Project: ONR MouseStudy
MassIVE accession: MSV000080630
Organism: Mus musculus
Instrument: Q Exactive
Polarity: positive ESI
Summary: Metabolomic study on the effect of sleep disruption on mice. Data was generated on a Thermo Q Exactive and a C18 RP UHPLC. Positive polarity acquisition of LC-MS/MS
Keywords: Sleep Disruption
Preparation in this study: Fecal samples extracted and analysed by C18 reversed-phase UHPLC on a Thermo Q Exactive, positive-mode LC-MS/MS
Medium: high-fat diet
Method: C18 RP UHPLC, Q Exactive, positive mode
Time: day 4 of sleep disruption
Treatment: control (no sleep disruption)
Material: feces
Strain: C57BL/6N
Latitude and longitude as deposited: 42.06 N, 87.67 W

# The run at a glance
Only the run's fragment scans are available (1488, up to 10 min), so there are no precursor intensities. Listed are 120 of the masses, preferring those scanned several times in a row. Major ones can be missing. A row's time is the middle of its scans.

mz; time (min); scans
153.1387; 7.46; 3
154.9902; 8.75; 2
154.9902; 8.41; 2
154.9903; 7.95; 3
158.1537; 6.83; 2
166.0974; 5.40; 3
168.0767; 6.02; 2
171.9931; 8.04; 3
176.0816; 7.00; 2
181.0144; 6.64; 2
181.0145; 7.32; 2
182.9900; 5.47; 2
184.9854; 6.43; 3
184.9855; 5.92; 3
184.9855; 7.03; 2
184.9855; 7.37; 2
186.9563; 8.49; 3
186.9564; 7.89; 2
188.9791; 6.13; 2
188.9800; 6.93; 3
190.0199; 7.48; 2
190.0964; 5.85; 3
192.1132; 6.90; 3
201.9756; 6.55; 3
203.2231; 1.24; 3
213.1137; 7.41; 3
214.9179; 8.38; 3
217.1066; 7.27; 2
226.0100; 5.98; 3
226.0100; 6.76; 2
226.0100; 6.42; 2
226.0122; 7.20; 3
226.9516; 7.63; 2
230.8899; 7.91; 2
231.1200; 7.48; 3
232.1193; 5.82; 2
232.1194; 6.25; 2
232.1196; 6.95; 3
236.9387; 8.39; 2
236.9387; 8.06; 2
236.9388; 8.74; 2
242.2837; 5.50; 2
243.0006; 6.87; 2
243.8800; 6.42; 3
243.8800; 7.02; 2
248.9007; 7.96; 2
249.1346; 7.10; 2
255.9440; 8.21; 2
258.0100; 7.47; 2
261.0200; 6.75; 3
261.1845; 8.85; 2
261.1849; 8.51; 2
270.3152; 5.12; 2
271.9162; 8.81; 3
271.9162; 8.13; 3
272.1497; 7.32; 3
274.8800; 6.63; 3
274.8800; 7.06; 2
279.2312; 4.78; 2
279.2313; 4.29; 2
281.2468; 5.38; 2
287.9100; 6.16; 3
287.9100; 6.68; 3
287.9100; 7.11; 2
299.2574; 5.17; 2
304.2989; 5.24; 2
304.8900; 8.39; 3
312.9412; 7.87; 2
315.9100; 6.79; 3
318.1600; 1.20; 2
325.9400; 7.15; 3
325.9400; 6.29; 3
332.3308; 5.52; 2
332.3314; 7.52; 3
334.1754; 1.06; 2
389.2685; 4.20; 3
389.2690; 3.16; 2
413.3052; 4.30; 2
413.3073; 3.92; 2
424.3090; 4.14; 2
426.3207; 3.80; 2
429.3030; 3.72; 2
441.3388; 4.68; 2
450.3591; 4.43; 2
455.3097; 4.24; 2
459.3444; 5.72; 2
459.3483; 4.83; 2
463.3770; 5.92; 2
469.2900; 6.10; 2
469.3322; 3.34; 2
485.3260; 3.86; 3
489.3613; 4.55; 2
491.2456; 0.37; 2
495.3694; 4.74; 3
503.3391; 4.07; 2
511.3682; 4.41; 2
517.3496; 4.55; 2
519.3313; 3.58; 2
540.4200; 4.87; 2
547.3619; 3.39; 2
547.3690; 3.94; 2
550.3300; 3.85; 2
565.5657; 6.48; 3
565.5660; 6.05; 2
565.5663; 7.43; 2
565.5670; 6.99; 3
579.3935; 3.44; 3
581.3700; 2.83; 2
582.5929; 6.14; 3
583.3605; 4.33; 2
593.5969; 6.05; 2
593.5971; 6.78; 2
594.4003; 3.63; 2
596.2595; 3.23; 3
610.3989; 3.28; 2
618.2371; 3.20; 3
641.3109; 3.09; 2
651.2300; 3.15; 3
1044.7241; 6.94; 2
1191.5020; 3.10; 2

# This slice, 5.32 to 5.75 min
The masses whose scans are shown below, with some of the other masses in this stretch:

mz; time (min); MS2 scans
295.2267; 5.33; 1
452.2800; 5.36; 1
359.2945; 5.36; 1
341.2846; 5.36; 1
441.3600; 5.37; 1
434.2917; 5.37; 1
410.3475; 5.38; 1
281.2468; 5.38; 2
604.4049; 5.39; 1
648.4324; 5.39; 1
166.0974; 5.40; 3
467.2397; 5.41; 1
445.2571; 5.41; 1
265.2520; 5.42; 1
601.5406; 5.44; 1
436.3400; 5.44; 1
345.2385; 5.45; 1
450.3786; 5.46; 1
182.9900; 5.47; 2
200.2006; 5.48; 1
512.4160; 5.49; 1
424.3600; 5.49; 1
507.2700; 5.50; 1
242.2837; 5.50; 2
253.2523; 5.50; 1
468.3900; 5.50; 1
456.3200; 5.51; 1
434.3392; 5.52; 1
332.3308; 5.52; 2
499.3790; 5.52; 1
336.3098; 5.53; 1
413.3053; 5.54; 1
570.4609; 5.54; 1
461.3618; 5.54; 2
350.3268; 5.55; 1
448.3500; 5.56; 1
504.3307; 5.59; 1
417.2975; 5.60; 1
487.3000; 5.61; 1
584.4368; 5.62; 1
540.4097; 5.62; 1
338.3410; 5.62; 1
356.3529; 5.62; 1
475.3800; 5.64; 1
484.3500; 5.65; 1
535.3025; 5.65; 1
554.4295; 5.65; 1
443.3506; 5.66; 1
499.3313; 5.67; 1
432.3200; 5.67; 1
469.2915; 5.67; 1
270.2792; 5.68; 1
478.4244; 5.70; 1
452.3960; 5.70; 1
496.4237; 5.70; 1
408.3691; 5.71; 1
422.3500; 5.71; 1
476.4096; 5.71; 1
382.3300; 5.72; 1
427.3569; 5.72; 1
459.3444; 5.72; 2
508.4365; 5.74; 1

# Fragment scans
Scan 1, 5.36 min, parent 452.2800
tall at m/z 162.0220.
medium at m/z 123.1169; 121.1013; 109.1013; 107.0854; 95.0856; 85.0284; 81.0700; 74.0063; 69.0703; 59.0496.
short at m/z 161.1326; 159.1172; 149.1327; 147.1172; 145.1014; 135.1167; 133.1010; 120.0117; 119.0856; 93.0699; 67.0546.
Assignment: Best ion formula, uncertain: C25H42NO4S+. Confidence 0.74.
Structure candidates for C25H41NO4S [M+H]+, most likely first:
  52% CC(=O)NC(CS(=O)CC=C(C)CCC=C(C)CCC=C(C)CCC=C(C)C)C(=O)O
  48% none of these
Annotated peaks:
  59.0496 C3H7O+
  67.0546 C5H7+
  69.0703 C5H9+
  74.0063 C2H4NS+
  81.0700 C6H9+
  85.0284 C4H5O2+
  93.0699 C7H9+
  95.0856 C7H11+
  107.0854 C8H11+
  109.1013 C8H13+
  119.0856 C9H11+
  120.0117 C3H6NO2S+
  123.1169 C9H15+
  133.1010 C10H13+
  135.1167 C10H15+
  145.1014 C11H13+
  147.1172 C11H15+
  149.1327 C11H17+
  159.1172 C12H15+
  161.1326 C12H17+
  162.0220 C5H8NO3S+

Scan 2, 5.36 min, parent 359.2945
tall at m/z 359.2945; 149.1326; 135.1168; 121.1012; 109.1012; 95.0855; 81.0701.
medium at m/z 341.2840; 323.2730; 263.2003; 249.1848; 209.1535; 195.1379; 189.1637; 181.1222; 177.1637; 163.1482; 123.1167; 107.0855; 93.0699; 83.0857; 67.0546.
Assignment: Neutral formula C24H40O3 ([M+H-H2O]+); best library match Lithocholic acid, SMILES CC(CCC(=O)O)C1CCC2C3CCC4CC(O)CCC4(C)C3CCC12C. A positional isomer or stereoisomer could give the same spectrum. (Lipids and lipid-like molecules > Steroids and steroid derivatives).
Annotated peaks:
  67.0546 C5H7+
  81.0701 C6H9+
  83.0857 C6H11+
  93.0699 C7H9+
  95.0855 C7H11+
  107.0855 C8H11+
  109.1012 C8H13+
  123.1167 C9H15+
  135.1168 C10H15+
  149.1326 C11H17+
  163.1482 C12H19+
  177.1637 C13H21+
  181.1222 C11H17O2+
  189.1637 C14H21+
  195.1379 C12H19O2+
  209.1535 C13H21O2+
  249.1848 C16H25O2+
  263.2003 C17H27O2+
  323.2730 C24H35+
  341.2840 C24H37O+
  359.2945 C24H39O2+ (precursor)

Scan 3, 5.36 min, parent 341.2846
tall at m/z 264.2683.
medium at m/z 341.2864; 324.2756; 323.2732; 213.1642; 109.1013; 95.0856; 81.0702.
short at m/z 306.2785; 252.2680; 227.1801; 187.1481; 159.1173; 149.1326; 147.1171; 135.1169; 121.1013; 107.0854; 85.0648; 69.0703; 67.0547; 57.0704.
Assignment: Comes out with scan 2, and the two masses fit one molecule, C24H40O3, as [M+H-H2O]+ there and [M+H-2H2O]+ here. So this ion is probably C24H37O+.
Annotated peaks:
  57.0704 C4H9+
  67.0547 C5H7+
  69.0703 C5H9+
  81.0702 C6H9+
  85.0648 C5H9O+
  95.0856 C7H11+
  107.0854 C8H11+
  109.1013 C8H13+
  135.1169 C10H15+
  147.1171 C11H15+
  149.1326 C11H17+
  159.1173 C12H15+
  187.1481 C14H19+
  213.1642 C16H21+
  227.1801 C17H23+
  323.2732 C24H35+
  341.2864 C24H37O+ (precursor)

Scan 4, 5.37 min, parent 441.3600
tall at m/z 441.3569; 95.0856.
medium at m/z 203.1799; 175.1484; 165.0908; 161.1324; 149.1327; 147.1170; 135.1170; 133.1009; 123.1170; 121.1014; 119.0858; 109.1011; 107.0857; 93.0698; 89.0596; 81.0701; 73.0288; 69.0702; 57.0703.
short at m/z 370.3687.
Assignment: By mass alone: 161.1324 C12H17+, 149.1327 C11H17+, 147.1170 C11H15+, 135.1170 C10H15+, 133.1009 C10H13+, 123.1170 C9H15+, 119.0858 C9H11+, 109.1011 C8H13+, 107.0857 C8H11+, 95.0856 C7H11+, 93.0698 C7H9+, 89.0596 C4H9O2+, 81.0701 C6H9+, 73.0288 C3H5O2+, 69.0702 C5H9+, 57.0703 C4H9+.

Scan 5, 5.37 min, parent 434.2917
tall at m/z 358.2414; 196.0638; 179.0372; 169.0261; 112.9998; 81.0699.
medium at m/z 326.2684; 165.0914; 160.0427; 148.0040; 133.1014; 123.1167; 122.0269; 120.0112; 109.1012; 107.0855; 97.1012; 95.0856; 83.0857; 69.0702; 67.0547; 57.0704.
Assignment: [M+H]+ of C22H43NO5S; a weak lead is CCCCCCCCCCCCCCCC(=O)NC(CSCC(O)CO)C(=O)O or something close to it. Confidence 0.54. Likely class: Carboxylic acids and derivatives.
Annotated peaks:
  57.0704 C4H9+
  67.0547 C5H7+
  69.0702 C5H9+
  81.0699 C6H9+
  83.0857 C6H11+
  95.0856 C7H11+
  97.1012 C7H13+
  107.0855 C8H11+
  109.1012 C8H13+
  120.0112 C3H6NO2S+
  122.0269 C3H8NO2S+
  123.1167 C9H15+
  133.1014 C10H13+
  160.0427 C6H10NO2S+
  165.0914 C10H13O2+
  179.0372 C6H11O4S+
  196.0638 C6H14NO4S+
  326.2684 C19H36NO3+
  358.2414 C19H36NO3S+

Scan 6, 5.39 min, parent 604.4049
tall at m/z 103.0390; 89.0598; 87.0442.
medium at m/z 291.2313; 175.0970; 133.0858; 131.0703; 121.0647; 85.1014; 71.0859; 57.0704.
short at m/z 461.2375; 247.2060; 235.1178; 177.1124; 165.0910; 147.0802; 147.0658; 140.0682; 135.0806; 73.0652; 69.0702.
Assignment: [M+NH4]+ of C31H54O10; a weak lead is CCCCCCCCCc1ccc(OCCOCCOCCOCCOCCOCCOCCOCC(=O)O)cc1 or something close to it. Confidence 0.52. Likely class: Phenol ethers.
Structure candidates for C31H54O10 [M+NH4]+, most likely first:
  39% CCCCCCCCCc1ccc(OCCOCCOCCOCCOCCOCCOCCOCC(=O)O)cc1
  5% CCC(C)CCC(CC)c1ccc(OCCOCCOCCOCCOCCOCCOCCOCC(=O)O)cc1
  3% CCCCCCC(C)(C)c1ccc(OCCOCCOCCOCCOCCOCCOCCOCC(=O)O)cc1 (in silico)
  53% none of these
Annotated peaks:
  57.0704 C4H9+
  69.0702 C5H9+
  71.0859 C5H11+
  73.0652 C4H9O+
  85.1014 C6H13+
  87.0442 C4H7O2+
  89.0598 C4H9O2+
  103.0390 C4H7O3+
  121.0647 C8H9O+
  131.0703 C6H11O3+
  133.0858 C6H13O3+
  135.0806 C9H11O+
  147.0658 C6H11O4+
  147.0802 C10H11O+
  165.0910 C10H13O2+
  175.0970 C8H15O4+
  177.1124 C8H17O4+
  235.1178 C10H19O6+
  247.2060 C17H27O+
  291.2313 C19H31O2+
  461.2375 C22H37O10+

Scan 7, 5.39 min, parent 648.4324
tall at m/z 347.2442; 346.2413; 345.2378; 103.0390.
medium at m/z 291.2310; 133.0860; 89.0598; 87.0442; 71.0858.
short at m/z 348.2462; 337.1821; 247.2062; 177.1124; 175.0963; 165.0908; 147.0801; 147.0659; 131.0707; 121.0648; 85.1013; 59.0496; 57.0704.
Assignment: Likely formula C33H58O11 ([M+NH4]+, ion C33H62NO11+). Confidence 0.99.
Structure candidates for C33H58O11 [M+NH4]+, most likely first:
  19% CCCCCCCCCc1ccc(OCCOCCOCCOCCOCCOCCOCCOCCOCC(=O)O)cc1 (in silico)
  6% CCC(C)CCC(CC)c1ccc(OCCOCCOCCOCCOCCOCCOCCOCCOCC(=O)O)cc1
  75% none of these
Annotated peaks:
  57.0704 C4H9+
  59.0496 C3H7O+
  71.0858 C5H11+
  85.1013 C6H13+
  87.0442 C4H7O2+
  89.0598 C4H9O2+
  103.0390 C4H7O3+
  121.0648 C8H9O+
  131.0707 C6H11O3+
  133.0860 C6H13O3+
  147.0659 C6H11O4+
  147.0801 C10H11O+
  165.0908 C10H13O2+
  175.0963 C8H15O4+
  177.1124 C8H17O4+
  247.2062 C17H27O+
  291.2310 C19H31O2+
  347.2442 C18H35O6+

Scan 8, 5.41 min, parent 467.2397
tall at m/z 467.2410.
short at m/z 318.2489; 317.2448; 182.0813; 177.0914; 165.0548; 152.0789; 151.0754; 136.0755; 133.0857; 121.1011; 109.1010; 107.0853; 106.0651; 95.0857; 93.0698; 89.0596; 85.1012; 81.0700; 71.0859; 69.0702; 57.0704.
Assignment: By mass alone: 109.1010 C8H13+, 107.0853 C8H11+, 106.0651 C7H8N+, 95.0857 C7H11+, 93.0698 C7H9+, 89.0596 C4H9O2+, 85.1012 C6H13+, 81.0700 C6H9+, 71.0859 C5H11+, 69.0702 C5H9+, 57.0704 C4H9+. Tentative formulas, best first: C23H35N2O8+, score 0.13.

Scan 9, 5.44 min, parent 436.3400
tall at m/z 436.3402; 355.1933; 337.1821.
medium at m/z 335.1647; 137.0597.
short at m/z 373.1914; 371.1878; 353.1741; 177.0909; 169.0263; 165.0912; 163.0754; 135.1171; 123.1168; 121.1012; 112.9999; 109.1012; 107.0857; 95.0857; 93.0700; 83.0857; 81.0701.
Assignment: Best ion formula, uncertain: C24H47NNaO4+. Much of the strong signal is not assigned to this ion.

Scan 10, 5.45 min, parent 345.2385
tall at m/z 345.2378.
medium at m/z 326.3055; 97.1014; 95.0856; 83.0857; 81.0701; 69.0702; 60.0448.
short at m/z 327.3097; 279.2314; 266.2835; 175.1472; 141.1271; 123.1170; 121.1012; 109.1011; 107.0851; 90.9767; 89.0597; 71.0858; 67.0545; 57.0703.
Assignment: Best ion formula, uncertain: C20H34NaO3+. This scan alone may not settle the call. Confidence 0.77.
Annotated peaks:
  57.0703 C4H9+
  67.0545 C5H7+
  69.0702 C5H9+
  71.0858 C5H11+
  81.0701 C6H9+
  83.0857 C6H11+
  95.0856 C7H11+
  97.1014 C7H13+
  107.0851 C8H11+
  109.1011 C8H13+
  123.1170 C9H15+
  141.1271 C9H17O+
  175.1472 C13H19+
  345.2378 C20H34NaO3+ (precursor)

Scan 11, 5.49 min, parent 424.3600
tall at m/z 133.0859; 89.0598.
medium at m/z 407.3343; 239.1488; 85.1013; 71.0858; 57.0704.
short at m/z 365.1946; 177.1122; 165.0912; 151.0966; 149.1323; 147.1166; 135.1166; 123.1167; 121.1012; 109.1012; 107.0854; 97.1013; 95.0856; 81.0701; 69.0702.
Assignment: [M+NH4]+ of C22H46O6; a weak lead is Laureth-5, CCCCCCCCCCCCOCCOCCOCCOCCOCCO or something close to it. Confidence 0.66. Likely class: Organooxygen compounds.
Annotated peaks:
  57.0704 C4H9+
  69.0702 C5H9+
  71.0858 C5H11+
  81.0701 C6H9+
  85.1013 C6H13+
  95.0856 C7H11+
  97.1013 C7H13+
  107.0854 C8H11+
  109.1012 C8H13+
  123.1167 C9H15+
  135.1166 C10H15+
  147.1166 C11H15+
  149.1323 C11H17+
  151.0966 C6H15O4+
  165.0912 C10H13O2+
  239.1488 C10H23O6+
  407.3343 C22H47O6+

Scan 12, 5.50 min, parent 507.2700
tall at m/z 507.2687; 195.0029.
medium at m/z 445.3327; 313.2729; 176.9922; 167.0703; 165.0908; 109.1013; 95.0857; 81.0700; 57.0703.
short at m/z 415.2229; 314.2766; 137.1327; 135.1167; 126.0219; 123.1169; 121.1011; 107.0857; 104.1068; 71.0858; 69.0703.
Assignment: Likely the lipid LPG 16:0 (C22H45O9P, [M+Na]+). Confidence 0.82.
Annotated peaks:
  57.0703 C4H9+
  69.0703 C5H9+
  71.0858 C5H11+
  81.0700 C6H9+
  95.0857 C7H11+
  107.0857 C8H11+
  109.1013 C8H13+
  123.1169 C9H15+
  135.1167 C10H15+
  137.1327 C10H17+
  165.0908 C10H13O2+
  167.0703 C9H11O3+
  176.9922 C3H7NaO5P+
  195.0029 C3H9NaO6P+
  313.2729 C19H37O3+
  507.2687 C22H45NaO9P+ (precursor)

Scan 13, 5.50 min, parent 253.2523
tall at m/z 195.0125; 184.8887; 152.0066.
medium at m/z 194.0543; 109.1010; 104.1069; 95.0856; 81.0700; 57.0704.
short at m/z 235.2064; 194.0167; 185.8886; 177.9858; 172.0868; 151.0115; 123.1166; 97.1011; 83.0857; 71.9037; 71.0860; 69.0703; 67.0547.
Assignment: Ion formula C17H33O+; adduct and structure open. This scan alone may not settle the call. Much of the strong signal is not assigned to this ion.

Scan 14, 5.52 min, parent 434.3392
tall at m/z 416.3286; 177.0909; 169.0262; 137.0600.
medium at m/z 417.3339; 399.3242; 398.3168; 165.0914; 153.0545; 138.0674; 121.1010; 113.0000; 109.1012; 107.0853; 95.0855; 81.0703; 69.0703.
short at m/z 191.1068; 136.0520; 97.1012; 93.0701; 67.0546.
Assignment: Precursor loses H2O to 416.3286, 2 H2O to 398.3168. By mass alone: 109.1012 C8H13+, 107.0853 C8H11+, 97.1012 C7H13+, 95.0855 C7H11+, 93.0701 C7H9+, 81.0703 C6H9+, 69.0703 C5H9+, 67.0546 C5H7+.

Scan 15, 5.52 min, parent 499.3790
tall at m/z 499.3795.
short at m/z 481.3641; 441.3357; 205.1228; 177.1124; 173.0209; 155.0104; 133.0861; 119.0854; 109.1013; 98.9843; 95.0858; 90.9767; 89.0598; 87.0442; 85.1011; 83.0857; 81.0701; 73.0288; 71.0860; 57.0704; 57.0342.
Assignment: Best ion formula, uncertain: C32H51O4+. Confidence 0.78.
Annotated peaks:
  57.0342 C3H5O+
  57.0704 C4H9+
  71.0860 C5H11+
  73.0288 C3H5O2+
  81.0701 C6H9+
  83.0857 C6H11+
  85.1011 C6H13+
  87.0442 C4H7O2+
  95.0858 C7H11+
  109.1013 C8H13+
  119.0854 C9H11+
  205.1228 C13H17O2+
  441.3357 C29H45O3+
  499.3795 C32H51O4+ (precursor)

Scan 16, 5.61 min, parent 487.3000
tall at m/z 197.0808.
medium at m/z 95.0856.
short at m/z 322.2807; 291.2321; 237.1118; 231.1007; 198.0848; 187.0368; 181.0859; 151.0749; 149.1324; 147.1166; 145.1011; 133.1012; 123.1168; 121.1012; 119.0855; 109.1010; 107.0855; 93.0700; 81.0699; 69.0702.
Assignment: By mass alone: 149.1324 C11H17+, 145.1011 C11H13+, 133.1012 C10H13+, 123.1168 C9H15+, 119.0855 C9H11+, 109.1010 C8H13+, 107.0855 C8H11+, 95.0856 C7H11+, 93.0700 C7H9+, 81.0699 C6H9+, 69.0702 C5H9+. Tentative formulas, best first: C24H43N2O8+, score 0.21.

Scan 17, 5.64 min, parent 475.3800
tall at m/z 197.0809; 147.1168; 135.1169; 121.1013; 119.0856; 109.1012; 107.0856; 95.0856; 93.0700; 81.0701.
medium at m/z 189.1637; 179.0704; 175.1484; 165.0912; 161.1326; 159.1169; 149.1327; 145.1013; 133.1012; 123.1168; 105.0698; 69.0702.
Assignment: Ion formula C30H51O4+; adduct and structure open. Confidence 1.00. Likely class: Prenol lipids.
Annotated peaks:
  69.0702 C5H9+
  81.0701 C6H9+
  93.0700 C7H9+
  95.0856 C7H11+
  105.0698 C8H9+
  107.0856 C8H11+
  109.1012 C8H13+
  119.0856 C9H11+
  123.1168 C9H15+
  133.1012 C10H13+
  135.1169 C10H15+
  145.1013 C11H13+
  147.1168 C11H15+
  149.1327 C11H17+
  159.1169 C12H15+
  161.1326 C12H17+
  165.0912 C10H13O2+
  175.1484 C13H19+
  179.0704 C10H11O3+
  189.1637 C14H21+
  197.0809 C10H13O4+

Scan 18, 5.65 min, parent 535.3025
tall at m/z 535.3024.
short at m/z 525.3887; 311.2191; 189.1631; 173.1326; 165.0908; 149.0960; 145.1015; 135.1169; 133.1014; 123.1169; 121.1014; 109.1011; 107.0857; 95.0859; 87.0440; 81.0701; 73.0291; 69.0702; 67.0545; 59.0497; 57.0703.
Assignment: By mass alone: 173.1326 C13H17+, 145.1015 C11H13+, 135.1169 C10H15+, 133.1014 C10H13+, 123.1169 C9H15+, 109.1011 C8H13+, 107.0857 C8H11+, 95.0859 C7H11+, 87.0440 C4H7O2+, 81.0701 C6H9+, 73.0291 C3H5O2+, 69.0702 C5H9+, 67.0545 C5H7+, 59.0497 C3H7O+, 57.0703 C4H9+.

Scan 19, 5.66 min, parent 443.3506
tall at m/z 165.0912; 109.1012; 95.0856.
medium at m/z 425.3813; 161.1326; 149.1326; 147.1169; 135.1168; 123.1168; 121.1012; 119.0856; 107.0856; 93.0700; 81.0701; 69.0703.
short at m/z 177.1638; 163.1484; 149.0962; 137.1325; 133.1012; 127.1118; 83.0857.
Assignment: Ion formula C29H47O3+; adduct and structure open. Confidence 0.99.
Annotated peaks:
  69.0703 C5H9+
  81.0701 C6H9+
  83.0857 C6H11+
  93.0700 C7H9+
  95.0856 C7H11+
  107.0856 C8H11+
  109.1012 C8H13+
  119.0856 C9H11+
  123.1168 C9H15+
  127.1118 C8H15O+
  133.1012 C10H13+
  135.1168 C10H15+
  137.1325 C10H17+
  147.1169 C11H15+
  149.0962 C10H13O+
  149.1326 C11H17+
  161.1326 C12H17+
  163.1484 C12H19+
  165.0912 C10H13O2+
  177.1638 C13H21+

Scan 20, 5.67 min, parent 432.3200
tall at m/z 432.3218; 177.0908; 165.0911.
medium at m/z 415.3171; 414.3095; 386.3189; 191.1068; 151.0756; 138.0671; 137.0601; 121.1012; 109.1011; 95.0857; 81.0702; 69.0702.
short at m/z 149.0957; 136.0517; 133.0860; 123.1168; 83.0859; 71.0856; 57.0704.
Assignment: Precursor loses H2O to 414.3095. Tentative formulas, best first: C25H42N3O3+, score 0.77. If right, neutral C25H41N3O3, [M+H]+. If C25H42N3O3+: assigned ions: 414.3095 C25H40N3O2+, 386.3189 C24H40N3O+, 191.1068 C12H15O2+, 177.0908 C11H13O2+, 165.0911 C10H13O2+, 151.0756 C9H11O2+, 149.0957 C10H13O+, 138.0671 C6H8N3O+, 137.0601 C8H9O2+, 123.1168 C9H15+, 109.1011 C8H13+, 95.0857 C7H11+, 83.0859 C6H11+, 81.0702 C6H9+, 71.0856 C5H11+, 69.0702 C5H9+, 57.0704 C4H9+.

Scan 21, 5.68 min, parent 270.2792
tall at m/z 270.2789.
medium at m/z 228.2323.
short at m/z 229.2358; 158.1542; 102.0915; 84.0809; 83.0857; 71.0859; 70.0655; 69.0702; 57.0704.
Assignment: Likely formula C17H35NO ([M+H]+, ion C17H36NO+). Confidence 0.98.
Annotated peaks:
  57.0704 C4H9+
  69.0702 C5H9+
  70.0655 C4H8N+
  71.0859 C5H11+
  83.0857 C6H11+
  84.0809 C5H10N+
  102.0915 C5H12NO+
  158.1542 C9H20NO+
  228.2323 C14H30NO+
  270.2789 C17H36NO+ (precursor)

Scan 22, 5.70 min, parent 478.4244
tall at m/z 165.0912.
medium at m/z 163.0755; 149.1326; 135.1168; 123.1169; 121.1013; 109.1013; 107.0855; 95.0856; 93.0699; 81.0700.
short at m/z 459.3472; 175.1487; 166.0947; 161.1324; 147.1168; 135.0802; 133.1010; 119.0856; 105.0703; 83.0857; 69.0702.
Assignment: [M+NH4]+ of C30H52O3; a weak lead is Protopanaxadiol, CC(C)=CCCC(C)(O)C1CCC2(C)C1C(O)CC1C3(C)CCC(O)C(C)(C)C3CCC12C or something close to it. Confidence 0.59.
Structure candidates for C30H52O3 [M+NH4]+, most likely first:
  22% Protopanaxadiol, CC(C)=CCCC(C)(O)C1CCC2(C)C1C(O)CC1C3(C)CCC(O)C(C)(C)C3CCC12C
  4% Panaxadiol, CC1(C)CCCC(C)(C2CCC3(C)C2C(O)CC2C4(C)CCC(O)C(C)(C)C4CCC23C)O1
  74% none of these
Annotated peaks:
  69.0702 C5H9+
  81.0700 C6H9+
  83.0857 C6H11+
  93.0699 C7H9+
  95.0856 C7H11+
  105.0703 C8H9+
  107.0855 C8H11+
  109.1013 C8H13+
  119.0856 C9H11+
  123.1169 C9H15+
  133.1010 C10H13+
  135.0802 C9H11O+
  135.1168 C10H15+
  147.1168 C11H15+
  149.1326 C11H17+
  161.1324 C12H17+
  163.0755 C10H11O2+
  165.0912 C10H13O2+
  175.1487 C13H19+

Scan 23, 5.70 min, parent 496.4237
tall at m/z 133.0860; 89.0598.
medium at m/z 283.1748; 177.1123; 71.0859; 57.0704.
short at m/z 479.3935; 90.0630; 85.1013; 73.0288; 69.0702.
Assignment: [M+NH4]+ of C26H54O7; a weak lead is 3,6,9,12,15,18-Hexaoxadotriacontan-1-ol, CCCCCCCCCCCCCCOCCOCCOCCOCCOCCOCCO or something close to it. Confidence 0.58. Likely class: Organooxygen compounds.
Annotated peaks:
  57.0704 C4H9+
  69.0702 C5H9+
  71.0859 C5H11+
  73.0288 C3H5O2+
  85.1013 C6H13+
  283.1748 C12H27O7+
  479.3935 C26H55O7+

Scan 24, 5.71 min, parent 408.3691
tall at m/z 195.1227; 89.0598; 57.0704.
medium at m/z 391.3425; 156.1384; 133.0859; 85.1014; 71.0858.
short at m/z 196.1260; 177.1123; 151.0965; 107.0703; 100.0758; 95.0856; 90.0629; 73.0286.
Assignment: Ion formula C22H50NO5+; adduct and structure open. Confidence 0.99. Likely class: Organooxygen compounds.
Annotated peaks:
  57.0704 C4H9+
  71.0858 C5H11+
  73.0286 C3H5O2+
  85.1014 C6H13+
  95.0856 C7H11+
  107.0703 C4H11O3+
  151.0965 C6H15O4+
  156.1384 C9H18NO+
  195.1227 C8H19O5+
  391.3425 C22H47O5+

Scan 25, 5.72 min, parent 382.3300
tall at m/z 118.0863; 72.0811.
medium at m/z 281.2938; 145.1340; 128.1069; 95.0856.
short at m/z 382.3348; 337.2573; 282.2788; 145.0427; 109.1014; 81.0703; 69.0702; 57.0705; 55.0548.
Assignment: Tentatively the lipid FA 18:1 amide of valine (C23H43NO3, [M+H]+). Confidence 0.57.
Annotated peaks:
  55.0548 C4H7+
  57.0705 C4H9+
  69.0702 C5H9+
  72.0811 C4H10N+
  81.0703 C6H9+
  95.0856 C7H11+
  109.1014 C8H13+
  118.0863 C5H12NO2+
  128.1069 C7H14NO+
  282.2788 C18H36NO+
  382.3348 C23H44NO3+ (precursor)

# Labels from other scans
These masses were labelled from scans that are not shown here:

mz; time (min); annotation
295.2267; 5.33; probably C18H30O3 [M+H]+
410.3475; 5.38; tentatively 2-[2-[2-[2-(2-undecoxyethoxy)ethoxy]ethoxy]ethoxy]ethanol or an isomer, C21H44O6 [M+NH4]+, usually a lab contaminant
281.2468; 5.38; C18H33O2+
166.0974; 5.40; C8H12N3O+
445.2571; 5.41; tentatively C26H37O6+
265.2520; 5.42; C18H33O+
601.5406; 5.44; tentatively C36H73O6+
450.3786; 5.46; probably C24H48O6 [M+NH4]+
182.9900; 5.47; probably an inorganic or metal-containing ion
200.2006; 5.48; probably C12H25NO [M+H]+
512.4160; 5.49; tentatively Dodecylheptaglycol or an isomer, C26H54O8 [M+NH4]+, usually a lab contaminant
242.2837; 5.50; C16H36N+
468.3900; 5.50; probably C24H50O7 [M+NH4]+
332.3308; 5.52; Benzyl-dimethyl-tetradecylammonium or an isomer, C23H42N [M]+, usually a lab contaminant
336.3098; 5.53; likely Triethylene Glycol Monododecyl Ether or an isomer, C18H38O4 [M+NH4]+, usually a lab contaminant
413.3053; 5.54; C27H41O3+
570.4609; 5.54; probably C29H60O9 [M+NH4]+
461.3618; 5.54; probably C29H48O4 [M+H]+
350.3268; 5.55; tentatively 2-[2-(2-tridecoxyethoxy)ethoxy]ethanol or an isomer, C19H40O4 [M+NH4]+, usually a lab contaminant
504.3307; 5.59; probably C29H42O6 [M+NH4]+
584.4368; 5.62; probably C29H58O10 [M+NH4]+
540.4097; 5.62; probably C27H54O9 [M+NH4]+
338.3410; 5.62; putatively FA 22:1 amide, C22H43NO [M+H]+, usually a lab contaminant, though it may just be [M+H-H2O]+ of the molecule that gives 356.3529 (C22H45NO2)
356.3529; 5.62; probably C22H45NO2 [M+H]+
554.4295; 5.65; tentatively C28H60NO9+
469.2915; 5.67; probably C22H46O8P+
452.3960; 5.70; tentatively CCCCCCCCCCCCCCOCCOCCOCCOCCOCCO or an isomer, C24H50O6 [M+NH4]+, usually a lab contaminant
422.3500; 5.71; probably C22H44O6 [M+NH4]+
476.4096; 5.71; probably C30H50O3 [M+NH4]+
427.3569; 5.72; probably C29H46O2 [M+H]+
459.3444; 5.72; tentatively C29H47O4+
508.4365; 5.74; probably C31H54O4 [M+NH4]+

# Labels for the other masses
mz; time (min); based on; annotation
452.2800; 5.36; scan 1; tentatively C25H42NO4S+
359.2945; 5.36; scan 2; putatively Lithocholic acid, C24H40O3 [M+H-H2O]+
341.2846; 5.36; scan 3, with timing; probably [M+H-2H2O]+ of the molecule that gives 359.2945 (putatively Lithocholic acid)
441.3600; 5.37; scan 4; unknown
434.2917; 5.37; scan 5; tentatively CCCCCCCCCCCCCCCC(=O)NC(CSCC(O)CO)C(=O)O or an isomer, C22H43NO5S [M+H]+
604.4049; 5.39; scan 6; tentatively CCCCCCCCCc1ccc(OCCOCCOCCOCCOCCOCCOCCOCC(=O)O)cc1 or an isomer, C31H54O10 [M+NH4]+, usually a lab contaminant
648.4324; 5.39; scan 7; probably C33H58O11 [M+NH4]+
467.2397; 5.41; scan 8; unknown
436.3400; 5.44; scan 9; tentatively C24H47NNaO4+ (the spectrum may be mixed)
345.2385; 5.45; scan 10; tentatively C20H34NaO3+
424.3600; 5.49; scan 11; tentatively Laureth-5 or an isomer, C22H46O6 [M+NH4]+, usually a lab contaminant
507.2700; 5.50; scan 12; likely LPG 16:0, C22H45O9P [M+Na]+
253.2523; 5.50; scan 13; probably C17H33O+ (the spectrum may be mixed)
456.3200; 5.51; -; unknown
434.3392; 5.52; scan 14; unknown
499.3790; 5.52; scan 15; tentatively C32H51O4+
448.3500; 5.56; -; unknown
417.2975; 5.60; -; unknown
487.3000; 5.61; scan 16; unknown
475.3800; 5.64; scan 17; C30H51O4+
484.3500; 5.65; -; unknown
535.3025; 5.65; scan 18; unknown
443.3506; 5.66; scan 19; C29H47O3+
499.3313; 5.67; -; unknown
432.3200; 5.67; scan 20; unknown
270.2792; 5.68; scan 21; probably C17H35NO [M+H]+
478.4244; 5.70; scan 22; tentatively Protopanaxadiol or an isomer, C30H52O3 [M+NH4]+
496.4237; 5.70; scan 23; tentatively 3,6,9,12,15,18-Hexaoxadotriacontan-1-ol or an isomer, C26H54O7 [M+NH4]+, usually a lab contaminant
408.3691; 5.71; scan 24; C22H50NO5+
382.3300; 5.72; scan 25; tentatively FA 18:1 amide of valine, C23H43NO3 [M+H]+

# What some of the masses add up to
- At 5.36 min, 2 masses probably come from one molecule, putatively Lithocholic acid (C24H40O3): 359.2945 [M+H-H2O]+ and 341.2846 [M+H-2H2O]+.